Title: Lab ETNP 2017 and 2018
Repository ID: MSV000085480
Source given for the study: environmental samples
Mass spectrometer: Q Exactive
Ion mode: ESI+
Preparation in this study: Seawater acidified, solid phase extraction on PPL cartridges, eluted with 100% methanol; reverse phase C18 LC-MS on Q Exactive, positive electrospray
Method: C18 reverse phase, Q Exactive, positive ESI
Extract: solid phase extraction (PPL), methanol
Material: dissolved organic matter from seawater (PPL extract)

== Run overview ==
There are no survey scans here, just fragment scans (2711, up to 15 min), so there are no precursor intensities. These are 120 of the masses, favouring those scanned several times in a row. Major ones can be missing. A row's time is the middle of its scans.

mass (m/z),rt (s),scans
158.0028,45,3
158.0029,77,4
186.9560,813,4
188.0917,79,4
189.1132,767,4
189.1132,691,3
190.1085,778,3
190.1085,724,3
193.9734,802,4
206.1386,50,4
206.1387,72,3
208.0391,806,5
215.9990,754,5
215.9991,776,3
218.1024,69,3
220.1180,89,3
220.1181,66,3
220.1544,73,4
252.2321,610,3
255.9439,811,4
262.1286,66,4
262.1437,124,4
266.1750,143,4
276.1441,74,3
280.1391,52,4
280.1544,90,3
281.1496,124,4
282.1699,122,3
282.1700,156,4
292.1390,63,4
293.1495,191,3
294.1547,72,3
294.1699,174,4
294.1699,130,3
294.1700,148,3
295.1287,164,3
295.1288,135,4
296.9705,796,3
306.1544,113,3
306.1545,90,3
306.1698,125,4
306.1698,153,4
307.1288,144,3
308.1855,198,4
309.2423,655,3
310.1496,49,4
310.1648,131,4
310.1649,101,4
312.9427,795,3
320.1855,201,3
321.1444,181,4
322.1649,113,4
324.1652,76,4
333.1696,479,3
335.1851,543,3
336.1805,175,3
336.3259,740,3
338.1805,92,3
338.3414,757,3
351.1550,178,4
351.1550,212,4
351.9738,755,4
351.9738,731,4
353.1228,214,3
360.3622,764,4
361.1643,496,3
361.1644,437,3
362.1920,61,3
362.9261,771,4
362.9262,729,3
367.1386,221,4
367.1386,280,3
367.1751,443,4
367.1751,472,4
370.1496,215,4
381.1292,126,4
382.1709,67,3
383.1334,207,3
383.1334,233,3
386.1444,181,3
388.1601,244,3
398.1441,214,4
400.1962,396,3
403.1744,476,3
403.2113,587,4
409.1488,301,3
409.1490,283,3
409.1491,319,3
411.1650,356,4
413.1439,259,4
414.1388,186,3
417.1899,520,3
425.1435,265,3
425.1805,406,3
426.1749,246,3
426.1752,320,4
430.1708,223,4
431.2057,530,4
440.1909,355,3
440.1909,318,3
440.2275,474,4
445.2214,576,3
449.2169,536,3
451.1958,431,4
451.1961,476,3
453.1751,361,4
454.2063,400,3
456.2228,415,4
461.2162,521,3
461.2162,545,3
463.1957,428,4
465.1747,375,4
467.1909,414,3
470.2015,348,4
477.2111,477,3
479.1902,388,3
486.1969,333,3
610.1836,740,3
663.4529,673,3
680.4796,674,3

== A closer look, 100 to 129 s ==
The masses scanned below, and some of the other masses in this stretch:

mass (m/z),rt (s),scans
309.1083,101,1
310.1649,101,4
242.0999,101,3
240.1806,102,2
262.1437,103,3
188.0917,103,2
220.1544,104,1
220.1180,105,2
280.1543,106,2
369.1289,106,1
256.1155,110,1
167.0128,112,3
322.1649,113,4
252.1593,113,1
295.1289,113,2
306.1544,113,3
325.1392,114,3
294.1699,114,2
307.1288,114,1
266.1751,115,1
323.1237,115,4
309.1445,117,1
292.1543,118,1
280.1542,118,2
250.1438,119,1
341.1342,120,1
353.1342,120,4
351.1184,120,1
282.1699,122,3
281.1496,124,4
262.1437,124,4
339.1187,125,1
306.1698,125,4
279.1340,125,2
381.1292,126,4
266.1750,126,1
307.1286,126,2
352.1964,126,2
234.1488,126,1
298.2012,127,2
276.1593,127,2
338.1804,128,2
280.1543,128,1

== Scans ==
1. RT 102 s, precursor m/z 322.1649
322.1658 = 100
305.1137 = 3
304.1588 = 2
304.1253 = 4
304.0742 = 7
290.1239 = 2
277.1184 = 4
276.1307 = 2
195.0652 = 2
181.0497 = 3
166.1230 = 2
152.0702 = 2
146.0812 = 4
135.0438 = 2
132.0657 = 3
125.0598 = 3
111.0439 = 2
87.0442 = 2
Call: Tentative composition C17H24NO5+. (p = 0.55).
Assigned peaks: 322.1658 C17H24NO5+ (precursor); 195.0652 C10H11O4+; 181.0497 C9H9O4+; 166.1230 C10H16NO+; 152.0702 C8H10NO2+; 146.0812 C6H12NO3+; 135.0438 C8H7O2+; 132.0657 C5H10NO3+; 125.0598 C7H9O2+; 111.0439 C6H7O2+; 87.0442 C4H7O2+

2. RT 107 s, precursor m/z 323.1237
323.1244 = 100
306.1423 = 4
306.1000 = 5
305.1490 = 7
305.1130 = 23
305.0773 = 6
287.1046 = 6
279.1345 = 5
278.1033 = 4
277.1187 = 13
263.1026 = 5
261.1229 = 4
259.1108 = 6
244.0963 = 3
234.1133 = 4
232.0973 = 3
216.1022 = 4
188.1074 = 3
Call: Composition C15H19N2O6+; not identified further. (p = 0.99).
Assigned peaks: 323.1244 C15H19N2O6+ (precursor); 305.1130 C15H17N2O5+ (H2O lost); 279.1345 C14H19N2O4+ (CO2 lost); 277.1187 C14H17N2O4+ (CH2O2 lost); 263.1026 C13H15N2O4+ (C2H4O2 lost); 261.1229 C14H17N2O3+ (CH2O3 lost); 244.0963 C14H14NO3+ (CH5NO3 lost); 234.1133 C13H16NO3+ (C2H3NO3 lost); 232.0973 C13H14NO3+ (C2H5NO3 lost); 216.1022 C13H14NO2+; 188.1074 C12H14NO+

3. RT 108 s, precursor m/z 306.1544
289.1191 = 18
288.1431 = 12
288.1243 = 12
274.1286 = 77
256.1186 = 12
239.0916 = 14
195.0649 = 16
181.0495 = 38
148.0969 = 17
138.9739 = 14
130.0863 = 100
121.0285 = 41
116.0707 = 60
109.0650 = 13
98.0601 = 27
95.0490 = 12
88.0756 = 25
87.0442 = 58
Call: Tentative composition C13H24NO7+. (p = 0.52).
Assigned peaks: 274.1286 C12H20NO6+ (CH4O lost); 256.1186 C12H18NO5+; 239.0916 C12H15O5+; 195.0649 C10H11O4+; 148.0969 C6H14NO3+; 130.0863 C6H12NO2+; 121.0285 C7H5O2+; 116.0707 C5H10NO2+; 109.0650 C7H9O+; 98.0601 C5H8NO+; 95.0490 C6H7O+; 88.0756 C4H10NO+; 87.0442 C4H7O2+

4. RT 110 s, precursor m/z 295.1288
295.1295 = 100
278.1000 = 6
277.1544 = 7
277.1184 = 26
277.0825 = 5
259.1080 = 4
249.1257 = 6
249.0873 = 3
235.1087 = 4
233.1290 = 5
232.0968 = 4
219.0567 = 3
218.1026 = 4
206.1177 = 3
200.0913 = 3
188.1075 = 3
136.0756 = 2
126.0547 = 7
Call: Composition C14H19N2O5+; not identified further. (p = 1.00).
Assigned peaks: 295.1295 C14H19N2O5+ (precursor); 277.1184 C14H17N2O4+ (H2O lost); 259.1080 C14H15N2O3+ (2 H2O lost); 249.0873 C12H13N2O4+ (C2H6O lost); 235.1087 C12H15N2O3+ (C2H4O2 lost); 233.1290 C13H17N2O2+ (CH2O3 lost); 232.0968 C13H14NO3+ (CH5NO2 lost); 218.1026 C9H16NO5+ (C5H3N lost); 206.1177 C12H16NO2+ (C2H3NO3 lost); 200.0913 C9H14NO4+ (C5H5NO lost); 188.1075 C12H14NO+; 136.0756 C8H10NO+; 126.0547 C6H8NO2+

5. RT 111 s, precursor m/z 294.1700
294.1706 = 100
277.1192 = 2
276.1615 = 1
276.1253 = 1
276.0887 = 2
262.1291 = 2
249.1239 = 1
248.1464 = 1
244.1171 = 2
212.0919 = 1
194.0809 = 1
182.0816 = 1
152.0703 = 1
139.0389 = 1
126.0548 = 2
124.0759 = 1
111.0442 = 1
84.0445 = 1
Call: Tentative composition C16H24NO4+. (p = 0.81).
Assigned peaks: 294.1706 C16H24NO4+ (precursor); 212.0919 C10H14NO4+ (C6H10 lost); 194.0809 C10H12NO3+; 182.0816 C9H12NO3+; 152.0703 C8H10NO2+; 139.0389 C7H7O3+; 126.0548 C6H8NO2+; 124.0759 C7H10NO+; 111.0442 C6H7O2+; 84.0445 C4H6NO+

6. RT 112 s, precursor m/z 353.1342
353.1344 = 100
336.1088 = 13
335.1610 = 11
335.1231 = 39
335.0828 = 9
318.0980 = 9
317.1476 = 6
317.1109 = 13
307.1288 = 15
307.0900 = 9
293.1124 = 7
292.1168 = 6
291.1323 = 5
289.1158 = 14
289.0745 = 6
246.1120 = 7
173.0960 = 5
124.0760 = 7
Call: Tentative composition C16H21N2O7+. (p = 0.60).
Assigned peaks: 353.1344 C16H21N2O7+ (precursor); 336.1088 C16H18NO7+ (NH3 lost); 335.1231 C16H19N2O6+ (H2O lost); 318.0980 C16H16NO6+ (H2O + NH3 lost); 307.1288 C15H19N2O5+ (CH2O2 lost); 293.1124 C14H17N2O5+ (C2H4O2 lost); 289.1158 C12H19NO7+•; 246.1120 C14H16NO3+; 173.0960 C12H13O+; 124.0760 C7H10NO+

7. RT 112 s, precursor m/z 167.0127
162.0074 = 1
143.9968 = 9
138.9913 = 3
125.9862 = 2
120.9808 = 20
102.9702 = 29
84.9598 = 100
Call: Likely inorganic or metal-containing ion. (p = 0.80)

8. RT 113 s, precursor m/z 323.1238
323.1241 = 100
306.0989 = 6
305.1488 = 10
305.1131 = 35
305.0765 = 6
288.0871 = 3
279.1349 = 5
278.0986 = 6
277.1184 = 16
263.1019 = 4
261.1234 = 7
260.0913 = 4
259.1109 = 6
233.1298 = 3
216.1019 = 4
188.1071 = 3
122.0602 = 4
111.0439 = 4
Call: Composition C15H19N2O6+; not identified further. (p = 0.99).
Assigned peaks: 323.1241 C15H19N2O6+ (precursor); 305.1131 C15H17N2O5+ (H2O lost); 288.0871 C15H14NO5+ (H2O + NH3 lost); 279.1349 C14H19N2O4+ (CO2 lost); 277.1184 C14H17N2O4+ (CH2O2 lost); 263.1019 C13H15N2O4+ (C2H4O2 lost); 261.1234 C14H17N2O3+ (CH2O3 lost); 260.0913 C14H14NO4+ (CH5NO2 lost); 216.1019 C13H14NO2+; 188.1071 C12H14NO+; 122.0602 C7H8NO+; 111.0439 C6H7O2+

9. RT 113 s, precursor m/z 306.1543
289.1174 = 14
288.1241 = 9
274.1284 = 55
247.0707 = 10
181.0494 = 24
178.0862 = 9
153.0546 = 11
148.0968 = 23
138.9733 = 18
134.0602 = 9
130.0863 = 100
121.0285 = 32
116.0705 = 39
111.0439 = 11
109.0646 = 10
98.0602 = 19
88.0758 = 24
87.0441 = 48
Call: Tentative composition C13H24NO7+. (p = 0.52).
Assigned peaks: 274.1284 C12H20NO6+ (CH4O lost); 178.0862 C10H12NO2+; 153.0546 C8H9O3+; 148.0968 C6H14NO3+; 134.0602 C8H8NO+; 130.0863 C6H12NO2+; 121.0285 C7H5O2+; 116.0705 C5H10NO2+; 111.0439 C6H7O2+; 109.0646 C7H9O+; 98.0602 C5H8NO+; 88.0758 C4H10NO+; 87.0441 C4H7O2+

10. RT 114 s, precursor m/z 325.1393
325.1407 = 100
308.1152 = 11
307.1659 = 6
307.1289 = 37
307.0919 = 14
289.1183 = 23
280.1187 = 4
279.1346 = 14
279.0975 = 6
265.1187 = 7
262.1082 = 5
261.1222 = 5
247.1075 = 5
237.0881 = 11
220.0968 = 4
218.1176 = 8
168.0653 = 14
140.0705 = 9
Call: Ion C15H21N2O6+, likely [M+H]+ of C15H20N2O6; structure open. (p = 0.85).
Assigned peaks: 325.1407 C15H21N2O6+ (precursor); 307.1289 C15H19N2O5+ (H2O lost); 289.1183 C15H17N2O4+ (2 H2O lost); 280.1187 C14H18NO5+ (CH3NO lost); 279.1346 C14H19N2O4+ (CH2O2 lost); 279.0975 C13H15N2O5+ (C2H6O lost); 265.1187 C13H17N2O4+ (C2H4O2 lost); 262.1082 C14H16NO4+ (CH5NO2 lost); 247.1075 C13H15N2O3+ (C2H6O3 lost); 220.0968 C12H14NO3+; 218.1176 C13H16NO2+; 168.0653 C8H10NO3+; 140.0705 C7H10NO2+

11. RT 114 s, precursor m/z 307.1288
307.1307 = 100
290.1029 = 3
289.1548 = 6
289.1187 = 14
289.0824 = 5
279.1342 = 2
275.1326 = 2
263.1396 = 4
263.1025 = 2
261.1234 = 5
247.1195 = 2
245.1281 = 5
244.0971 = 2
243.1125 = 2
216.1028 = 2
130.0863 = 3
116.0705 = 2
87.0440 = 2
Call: Composition C15H19N2O5+; not identified further. (p = 1.00).
Assigned peaks: 307.1307 C15H19N2O5+ (precursor); 290.1029 C15H16NO5+ (NH3 lost); 289.1187 C15H17N2O4+ (H2O lost); 279.1342 C14H19N2O4+ (CO lost); 263.1396 C14H19N2O3+ (CO2 lost); 263.1025 C13H15N2O4+ (C2H4O lost); 261.1234 C14H17N2O3+ (CH2O2 lost); 247.1195 C14H17NO3+•; 245.1281 C14H17N2O2+ (CH2O3 lost); 244.0971 C14H14NO3+ (CH5NO2 lost); 243.1125 C14H15N2O2+ (CH2O2 + H2O lost); 216.1028 C13H14NO2+ (C2H5NO3 lost); 130.0863 C6H12NO2+; 116.0705 C5H10NO2+; 87.0440 C4H7O2+

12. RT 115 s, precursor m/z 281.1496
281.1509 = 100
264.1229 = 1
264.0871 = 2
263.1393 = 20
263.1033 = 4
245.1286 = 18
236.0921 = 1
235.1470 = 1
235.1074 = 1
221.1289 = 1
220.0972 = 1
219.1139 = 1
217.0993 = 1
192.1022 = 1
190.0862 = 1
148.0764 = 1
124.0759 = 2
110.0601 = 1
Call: Composition C14H21N2O4+; not identified further. (p = 0.99).
Assigned peaks: 281.1509 C14H21N2O4+ (precursor); 263.1393 C14H19N2O3+ (H2O lost); 245.1286 C14H17N2O2+ (2 H2O lost); 236.0921 C12H14NO4+ (C2H7N lost); 235.1074 C12H15N2O3+ (C2H6O lost); 221.1289 C12H17N2O2+ (C2H4O2 lost); 220.0972 C12H14NO3+ (C2H7NO lost); 190.0862 C11H12NO2+ (C3H9NO2 lost); 124.0759 C7H10NO+
Structure candidates for C14H20N2O4 [M+H]+, most likely first: NCCCC(NC(Cc1ccccc1)C(=O)O)C(=O)O: 16%; 2,5-bis(propylamino)terephthalic acid, CCCNc1cc(C(=O)O)c(NCCC)cc1C(=O)O: 9%; not listed: 75%

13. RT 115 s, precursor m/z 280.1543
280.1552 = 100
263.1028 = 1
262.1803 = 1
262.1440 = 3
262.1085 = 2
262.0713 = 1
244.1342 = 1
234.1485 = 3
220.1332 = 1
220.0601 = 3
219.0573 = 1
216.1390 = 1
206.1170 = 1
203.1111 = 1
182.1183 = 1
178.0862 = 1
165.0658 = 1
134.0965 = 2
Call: Composition C15H22NO4+; not identified further. (p = 0.98).
Assigned peaks: 280.1552 C15H22NO4+ (precursor); 262.1440 C15H20NO3+ (H2O lost); 234.1485 C14H20NO2+ (CH2O2 lost); 220.1332 C13H18NO2+ (C2H4O2 lost); 216.1390 C14H18NO+ (CH2O2 + H2O lost); 206.1170 C12H16NO2+ (C3H6O2 lost); 182.1183 C10H16NO2+ (C5H6O2 lost); 178.0862 C10H12NO2+; 134.0965 C9H12N+

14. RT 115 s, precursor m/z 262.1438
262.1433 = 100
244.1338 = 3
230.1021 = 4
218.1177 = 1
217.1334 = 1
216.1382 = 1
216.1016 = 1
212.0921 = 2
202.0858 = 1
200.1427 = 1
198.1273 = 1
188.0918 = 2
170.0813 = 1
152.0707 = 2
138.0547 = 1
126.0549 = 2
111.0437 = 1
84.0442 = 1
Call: Composition C15H20NO3+; not identified further. (p = 1.00).
Assigned peaks: 262.1433 C15H20NO3+ (precursor); 244.1338 C15H18NO2+ (H2O lost); 218.1177 C13H16NO2+ (C2H4O lost); 216.1382 C14H18NO+ (CH2O2 lost); 216.1016 C13H14NO2+ (C2H6O lost); 202.0858 C12H12NO2+ (C3H8O lost); 200.1427 C14H18N+ (CH2O3 lost); 198.1273 C14H16N+ (CH2O2 + H2O lost); 170.0813 C8H12NO3+ (C7H8 lost); 152.0707 C8H10NO2+; 138.0547 C7H8NO2+; 126.0549 C6H8NO2+; 111.0437 C6H7O2+; 84.0442 C4H6NO+

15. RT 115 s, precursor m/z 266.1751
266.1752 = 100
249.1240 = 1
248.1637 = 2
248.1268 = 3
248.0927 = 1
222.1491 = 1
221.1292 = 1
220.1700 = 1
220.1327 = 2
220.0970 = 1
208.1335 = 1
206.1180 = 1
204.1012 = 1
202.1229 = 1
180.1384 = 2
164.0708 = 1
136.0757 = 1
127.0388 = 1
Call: Tentative composition C15H24NO3+. (p = 0.85).
Assigned peaks: 266.1752 C15H24NO3+ (precursor); 248.1637 C15H22NO2+ (H2O lost); 222.1491 C13H20NO2+ (C2H4O lost); 220.1700 C14H22NO+ (CH2O2 lost); 220.1327 C13H18NO2+ (C2H6O lost); 208.1335 C12H18NO2+ (C3H6O lost); 206.1180 C12H16NO2+ (C3H8O lost); 204.1012 C12H14NO2+; 202.1229 C13H16NO+; 180.1384 C11H18NO+ (C4H6O2 lost); 164.0708 C9H10NO2+; 136.0757 C8H10NO+; 127.0388 C6H7O3+

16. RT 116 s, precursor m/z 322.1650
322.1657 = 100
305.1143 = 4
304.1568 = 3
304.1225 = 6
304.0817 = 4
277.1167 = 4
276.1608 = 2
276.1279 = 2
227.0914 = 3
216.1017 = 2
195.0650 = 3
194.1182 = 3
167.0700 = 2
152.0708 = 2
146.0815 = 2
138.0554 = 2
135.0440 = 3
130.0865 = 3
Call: Tentative composition C17H24NO5+. (p = 0.54).
Assigned peaks: 322.1657 C17H24NO5+ (precursor); 227.0914 C11H15O5+ (C6H9N lost); 216.1017 C13H14NO2+; 195.0650 C10H11O4+; 194.1182 C11H16NO2+; 167.0700 C9H11O3+; 152.0708 C8H10NO2+; 146.0815 C6H12NO3+; 138.0554 C7H8NO2+; 135.0440 C8H7O2+; 130.0865 C6H12NO2+

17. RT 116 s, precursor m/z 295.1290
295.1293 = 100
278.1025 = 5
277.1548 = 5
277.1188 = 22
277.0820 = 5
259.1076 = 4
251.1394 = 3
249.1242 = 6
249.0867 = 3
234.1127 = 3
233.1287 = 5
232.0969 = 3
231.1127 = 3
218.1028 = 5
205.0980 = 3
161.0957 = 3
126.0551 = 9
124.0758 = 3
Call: Composition C14H19N2O5+; not identified further. (p = 1.00).
Assigned peaks: 295.1293 C14H19N2O5+ (precursor); 278.1025 C14H16NO5+ (NH3 lost); 277.1188 C14H17N2O4+ (H2O lost); 259.1076 C14H15N2O3+ (2 H2O lost); 251.1394 C13H19N2O3+ (CO2 lost); 249.1242 C13H17N2O3+ (CH2O2 lost); 249.0867 C12H13N2O4+ (C2H6O lost); 234.1127 C13H16NO3+ (CH3NO2 lost); 233.1287 C13H17N2O2+ (CH2O3 lost); 232.0969 C13H14NO3+ (CH5NO2 lost); 231.1127 C13H15N2O2+ (CH2O2 + H2O lost); 218.1028 C9H16NO5+ (C5H3N lost); 205.0980 C11H13N2O2+ (C3H6O3 lost); 161.0957 C11H13O+; 126.0551 C6H8NO2+; 124.0758 C7H10NO+

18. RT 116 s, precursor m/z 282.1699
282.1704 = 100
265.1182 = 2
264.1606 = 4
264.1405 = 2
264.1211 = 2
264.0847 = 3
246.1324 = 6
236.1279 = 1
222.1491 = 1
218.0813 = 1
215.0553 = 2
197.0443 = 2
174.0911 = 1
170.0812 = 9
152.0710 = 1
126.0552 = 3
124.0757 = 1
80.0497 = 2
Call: Tentative composition C15H24NO4+.

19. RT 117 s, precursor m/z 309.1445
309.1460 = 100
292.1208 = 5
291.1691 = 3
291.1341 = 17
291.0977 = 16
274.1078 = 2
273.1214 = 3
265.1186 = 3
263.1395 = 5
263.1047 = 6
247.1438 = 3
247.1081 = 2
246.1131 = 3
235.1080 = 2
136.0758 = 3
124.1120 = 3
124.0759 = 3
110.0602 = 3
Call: Composition C15H21N2O5+; not identified further. (p = 0.99).
Assigned peaks: 309.1460 C15H21N2O5+ (precursor); 291.1341 C15H19N2O4+ (H2O lost); 274.1078 C15H16NO4+ (H2O + NH3 lost); 265.1186 C13H17N2O4+ (C2H4O lost); 263.1395 C14H19N2O3+ (CH2O2 lost); 247.1438 C14H19N2O2+ (CH2O3 lost); 247.1081 C13H15N2O3+ (C2H6O2 lost); 246.1131 C14H16NO3+ (CH5NO2 lost); 235.1080 C12H15N2O3+ (C3H6O2 lost); 136.0758 C8H10NO+; 124.1120 C8H14N+; 124.0759 C7H10NO+; 110.0602 C6H8NO+

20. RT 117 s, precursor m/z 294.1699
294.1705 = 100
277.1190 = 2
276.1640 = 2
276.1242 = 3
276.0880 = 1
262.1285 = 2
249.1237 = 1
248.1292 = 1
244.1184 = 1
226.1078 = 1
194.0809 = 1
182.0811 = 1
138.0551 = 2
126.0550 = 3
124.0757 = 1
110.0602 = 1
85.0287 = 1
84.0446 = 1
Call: Composition C16H24NO4+; not identified further. (p = 0.96).
Assigned peaks: 294.1705 C16H24NO4+ (precursor); 226.1078 C11H16NO4+ (C5H8 lost); 194.0809 C10H12NO3+; 182.0811 C9H12NO3+; 138.0551 C7H8NO2+; 126.0550 C6H8NO2+; 124.0757 C7H10NO+; 110.0602 C6H8NO+; 85.0287 C4H5O2+; 84.0446 C4H6NO+

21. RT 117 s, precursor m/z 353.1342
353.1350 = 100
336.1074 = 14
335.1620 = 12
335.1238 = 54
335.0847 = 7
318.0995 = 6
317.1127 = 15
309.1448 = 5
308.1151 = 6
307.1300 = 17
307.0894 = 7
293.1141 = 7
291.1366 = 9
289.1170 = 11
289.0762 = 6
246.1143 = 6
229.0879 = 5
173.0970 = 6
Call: Tentative composition C16H21N2O7+. (p = 0.60).
Assigned peaks: 353.1350 C16H21N2O7+ (precursor); 336.1074 C16H18NO7+ (NH3 lost); 335.1238 C16H19N2O6+ (H2O lost); 317.1127 C16H17N2O5+ (2 H2O lost); 309.1448 C15H21N2O5+ (CO2 lost); 293.1141 C14H17N2O5+ (C2H4O2 lost); 173.0970 C12H13O+

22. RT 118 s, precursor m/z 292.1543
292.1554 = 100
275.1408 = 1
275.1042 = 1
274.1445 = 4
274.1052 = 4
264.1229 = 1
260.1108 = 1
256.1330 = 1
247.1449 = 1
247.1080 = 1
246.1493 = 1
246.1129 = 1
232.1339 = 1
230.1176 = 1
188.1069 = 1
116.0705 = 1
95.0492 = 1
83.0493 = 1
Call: Ion C16H22NO4+, likely [M+H]+ of C16H21NO4; structure open. (p = 0.77).
Assigned peaks: 292.1554 C16H22NO4+ (precursor); 274.1445 C16H20NO3+ (H2O lost); 264.1229 C14H18NO4+ (C2H4 lost); 256.1330 C16H18NO2+ (2 H2O lost); 246.1493 C15H20NO2+ (CH2O2 lost); 246.1129 C14H16NO3+ (C2H6O lost); 232.1339 C14H18NO2+ (C2H4O2 lost); 230.1176 C14H16NO2+ (C2H6O2 lost); 188.1069 C12H14NO+; 116.0705 C5H10NO2+; 95.0492 C6H7O+; 83.0493 C5H7O+
Structure candidates for C16H21NO4 [M+H]+, most likely first: 4-cyano-4-(3,4-dimethoxyphenyl)-5-methylhexanoic acid, COc1ccc(C(C#N)(CCC(=O)O)C(C)C)cc1OC: 15%; not listed: 85%

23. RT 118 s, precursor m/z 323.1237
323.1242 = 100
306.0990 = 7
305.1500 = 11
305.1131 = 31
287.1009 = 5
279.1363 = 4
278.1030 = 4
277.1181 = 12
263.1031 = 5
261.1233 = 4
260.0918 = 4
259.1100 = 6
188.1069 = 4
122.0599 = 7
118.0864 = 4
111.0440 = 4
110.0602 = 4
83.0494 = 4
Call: Composition C15H19N2O6+; not identified further. (p = 0.99).
Assigned peaks: 323.1242 C15H19N2O6+ (precursor); 305.1131 C15H17N2O5+ (H2O lost); 278.1030 C14H16NO5+ (CH3NO lost); 277.1181 C14H17N2O4+ (CH2O2 lost); 263.1031 C13H15N2O4+ (C2H4O2 lost); 261.1233 C14H17N2O3+ (CH2O3 lost); 260.0918 C14H14NO4+ (CH5NO2 lost); 188.1069 C12H14NO+; 122.0599 C7H8NO+; 118.0864 C5H12NO2+; 111.0440 C6H7O2+; 110.0602 C6H8NO+; 83.0494 C5H7O+

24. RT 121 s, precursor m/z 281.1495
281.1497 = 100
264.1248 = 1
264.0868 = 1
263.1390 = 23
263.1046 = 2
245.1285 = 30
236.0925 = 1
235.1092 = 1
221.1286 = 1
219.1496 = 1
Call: Composition C14H21N2O4+; not identified further. (p = 0.99).
Assigned peaks: 281.1497 C14H21N2O4+ (precursor); 263.1390 C14H19N2O3+ (H2O lost); 245.1285 C14H17N2O2+ (2 H2O lost)
Structure candidates for C14H20N2O4 [M+H]+, most likely first: NCCCC(NC(Cc1ccccc1)C(=O)O)C(=O)O: 16%; 2,5-bis(propylamino)terephthalic acid, CCCNc1cc(C(=O)O)c(NCCC)cc1C(=O)O: 9%; not listed: 75%

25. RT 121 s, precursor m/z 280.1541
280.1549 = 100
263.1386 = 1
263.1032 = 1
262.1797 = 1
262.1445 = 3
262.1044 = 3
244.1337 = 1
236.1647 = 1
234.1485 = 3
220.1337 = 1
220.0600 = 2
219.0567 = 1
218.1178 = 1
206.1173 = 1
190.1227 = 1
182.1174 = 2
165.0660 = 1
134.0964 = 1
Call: Composition C15H22NO4+; not identified further. (p = 0.99).
Assigned peaks: 280.1549 C15H22NO4+ (precursor); 262.1445 C15H20NO3+ (H2O lost); 244.1337 C15H18NO2+ (2 H2O lost); 236.1647 C14H22NO2+ (CO2 lost); 234.1485 C14H20NO2+ (CH2O2 lost); 220.1337 C13H18NO2+ (C2H4O2 lost); 218.1178 C13H16NO2+ (C2H6O2 lost); 206.1173 C12H16NO2+ (C3H6O2 lost); 190.1227 C12H16NO+ (C3H6O3 lost); 182.1174 C10H16NO2+ (C5H6O2 lost); 134.0964 C9H12N+

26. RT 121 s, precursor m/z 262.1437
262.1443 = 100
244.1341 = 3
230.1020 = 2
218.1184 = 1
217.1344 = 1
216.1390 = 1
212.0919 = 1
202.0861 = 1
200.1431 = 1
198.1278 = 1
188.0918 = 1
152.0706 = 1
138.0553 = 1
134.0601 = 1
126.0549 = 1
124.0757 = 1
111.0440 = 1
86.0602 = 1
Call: Composition C15H20NO3+; not identified further. (p = 1.00).
Assigned peaks: 262.1443 C15H20NO3+ (precursor); 244.1341 C15H18NO2+ (H2O lost); 218.1184 C13H16NO2+ (C2H4O lost); 216.1390 C14H18NO+ (CH2O2 lost); 202.0861 C12H12NO2+ (C3H8O lost); 200.1431 C14H18N+ (CH2O3 lost); 198.1278 C14H16N+ (CH2O2 + H2O lost); 152.0706 C8H10NO2+; 138.0553 C7H8NO2+; 134.0601 C8H8NO+; 126.0549 C6H8NO2+; 124.0757 C7H10NO+; 111.0440 C6H7O2+; 86.0602 C4H8NO+

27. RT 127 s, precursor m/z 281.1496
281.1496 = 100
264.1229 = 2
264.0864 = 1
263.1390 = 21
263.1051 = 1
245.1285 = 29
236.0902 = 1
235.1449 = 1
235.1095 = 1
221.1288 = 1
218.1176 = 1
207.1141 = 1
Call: Composition C14H21N2O4+; not identified further. (p = 0.99).
Assigned peaks: 281.1496 C14H21N2O4+ (precursor); 264.1229 C14H18NO4+ (NH3 lost); 263.1390 C14H19N2O3+ (H2O lost); 245.1285 C14H17N2O2+ (2 H2O lost)
Structure candidates for C14H20N2O4 [M+H]+, most likely first: NCCCC(NC(Cc1ccccc1)C(=O)O)C(=O)O: 16%; 2,5-bis(propylamino)terephthalic acid, CCCNc1cc(C(=O)O)c(NCCC)cc1C(=O)O: 9%; not listed: 75%

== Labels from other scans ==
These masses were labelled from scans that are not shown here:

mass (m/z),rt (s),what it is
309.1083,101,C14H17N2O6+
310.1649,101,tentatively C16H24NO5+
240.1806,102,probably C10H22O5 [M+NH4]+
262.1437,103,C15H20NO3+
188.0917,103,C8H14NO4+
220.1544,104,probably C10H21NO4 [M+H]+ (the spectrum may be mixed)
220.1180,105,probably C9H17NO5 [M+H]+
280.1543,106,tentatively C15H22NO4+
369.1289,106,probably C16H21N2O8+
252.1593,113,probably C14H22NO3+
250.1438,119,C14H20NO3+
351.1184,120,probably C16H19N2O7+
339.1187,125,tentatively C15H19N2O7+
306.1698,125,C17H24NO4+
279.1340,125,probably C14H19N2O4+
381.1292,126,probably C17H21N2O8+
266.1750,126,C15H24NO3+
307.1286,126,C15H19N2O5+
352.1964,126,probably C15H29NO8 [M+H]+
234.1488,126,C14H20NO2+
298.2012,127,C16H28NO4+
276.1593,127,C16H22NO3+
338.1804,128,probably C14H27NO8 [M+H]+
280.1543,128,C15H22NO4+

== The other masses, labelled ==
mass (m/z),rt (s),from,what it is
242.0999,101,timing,probably [M+Na]+ of the molecule that gives 220.1180 (C9H17NO5)
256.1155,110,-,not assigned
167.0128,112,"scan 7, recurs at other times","probably an inorganic or metal-containing ion (perhaps background, or a peak's tail)"
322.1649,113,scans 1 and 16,tentatively C17H24NO5+
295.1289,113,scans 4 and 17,C14H19N2O5+
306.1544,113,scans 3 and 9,tentatively C13H24NO7+
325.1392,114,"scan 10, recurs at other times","probably C15H20N2O6 [M+H]+ (perhaps background, or a peak's tail)"
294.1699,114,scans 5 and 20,tentatively C16H24NO4+
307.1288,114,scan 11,C15H19N2O5+
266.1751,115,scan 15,tentatively C15H24NO3+
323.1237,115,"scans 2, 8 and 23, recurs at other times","C15H19N2O6+ (perhaps background, or a peak's tail)"
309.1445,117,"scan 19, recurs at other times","C15H21N2O5+ (perhaps background, or a peak's tail)"
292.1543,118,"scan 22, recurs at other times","probably C16H21NO4 [M+H]+ (perhaps background, or a peak's tail)"
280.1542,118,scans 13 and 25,C15H22NO4+
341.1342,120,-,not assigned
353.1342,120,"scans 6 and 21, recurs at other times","tentatively C16H21N2O7+ (perhaps background, or a peak's tail)"
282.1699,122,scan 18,tentatively C15H24NO4+
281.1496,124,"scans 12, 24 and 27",C14H21N2O4+
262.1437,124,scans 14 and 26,C15H20NO3+

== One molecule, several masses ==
- At 105 s, 2 masses probably come from one molecule, C9H17NO5: 220.1180 [M+H]+ and 242.0999 [M+Na]+.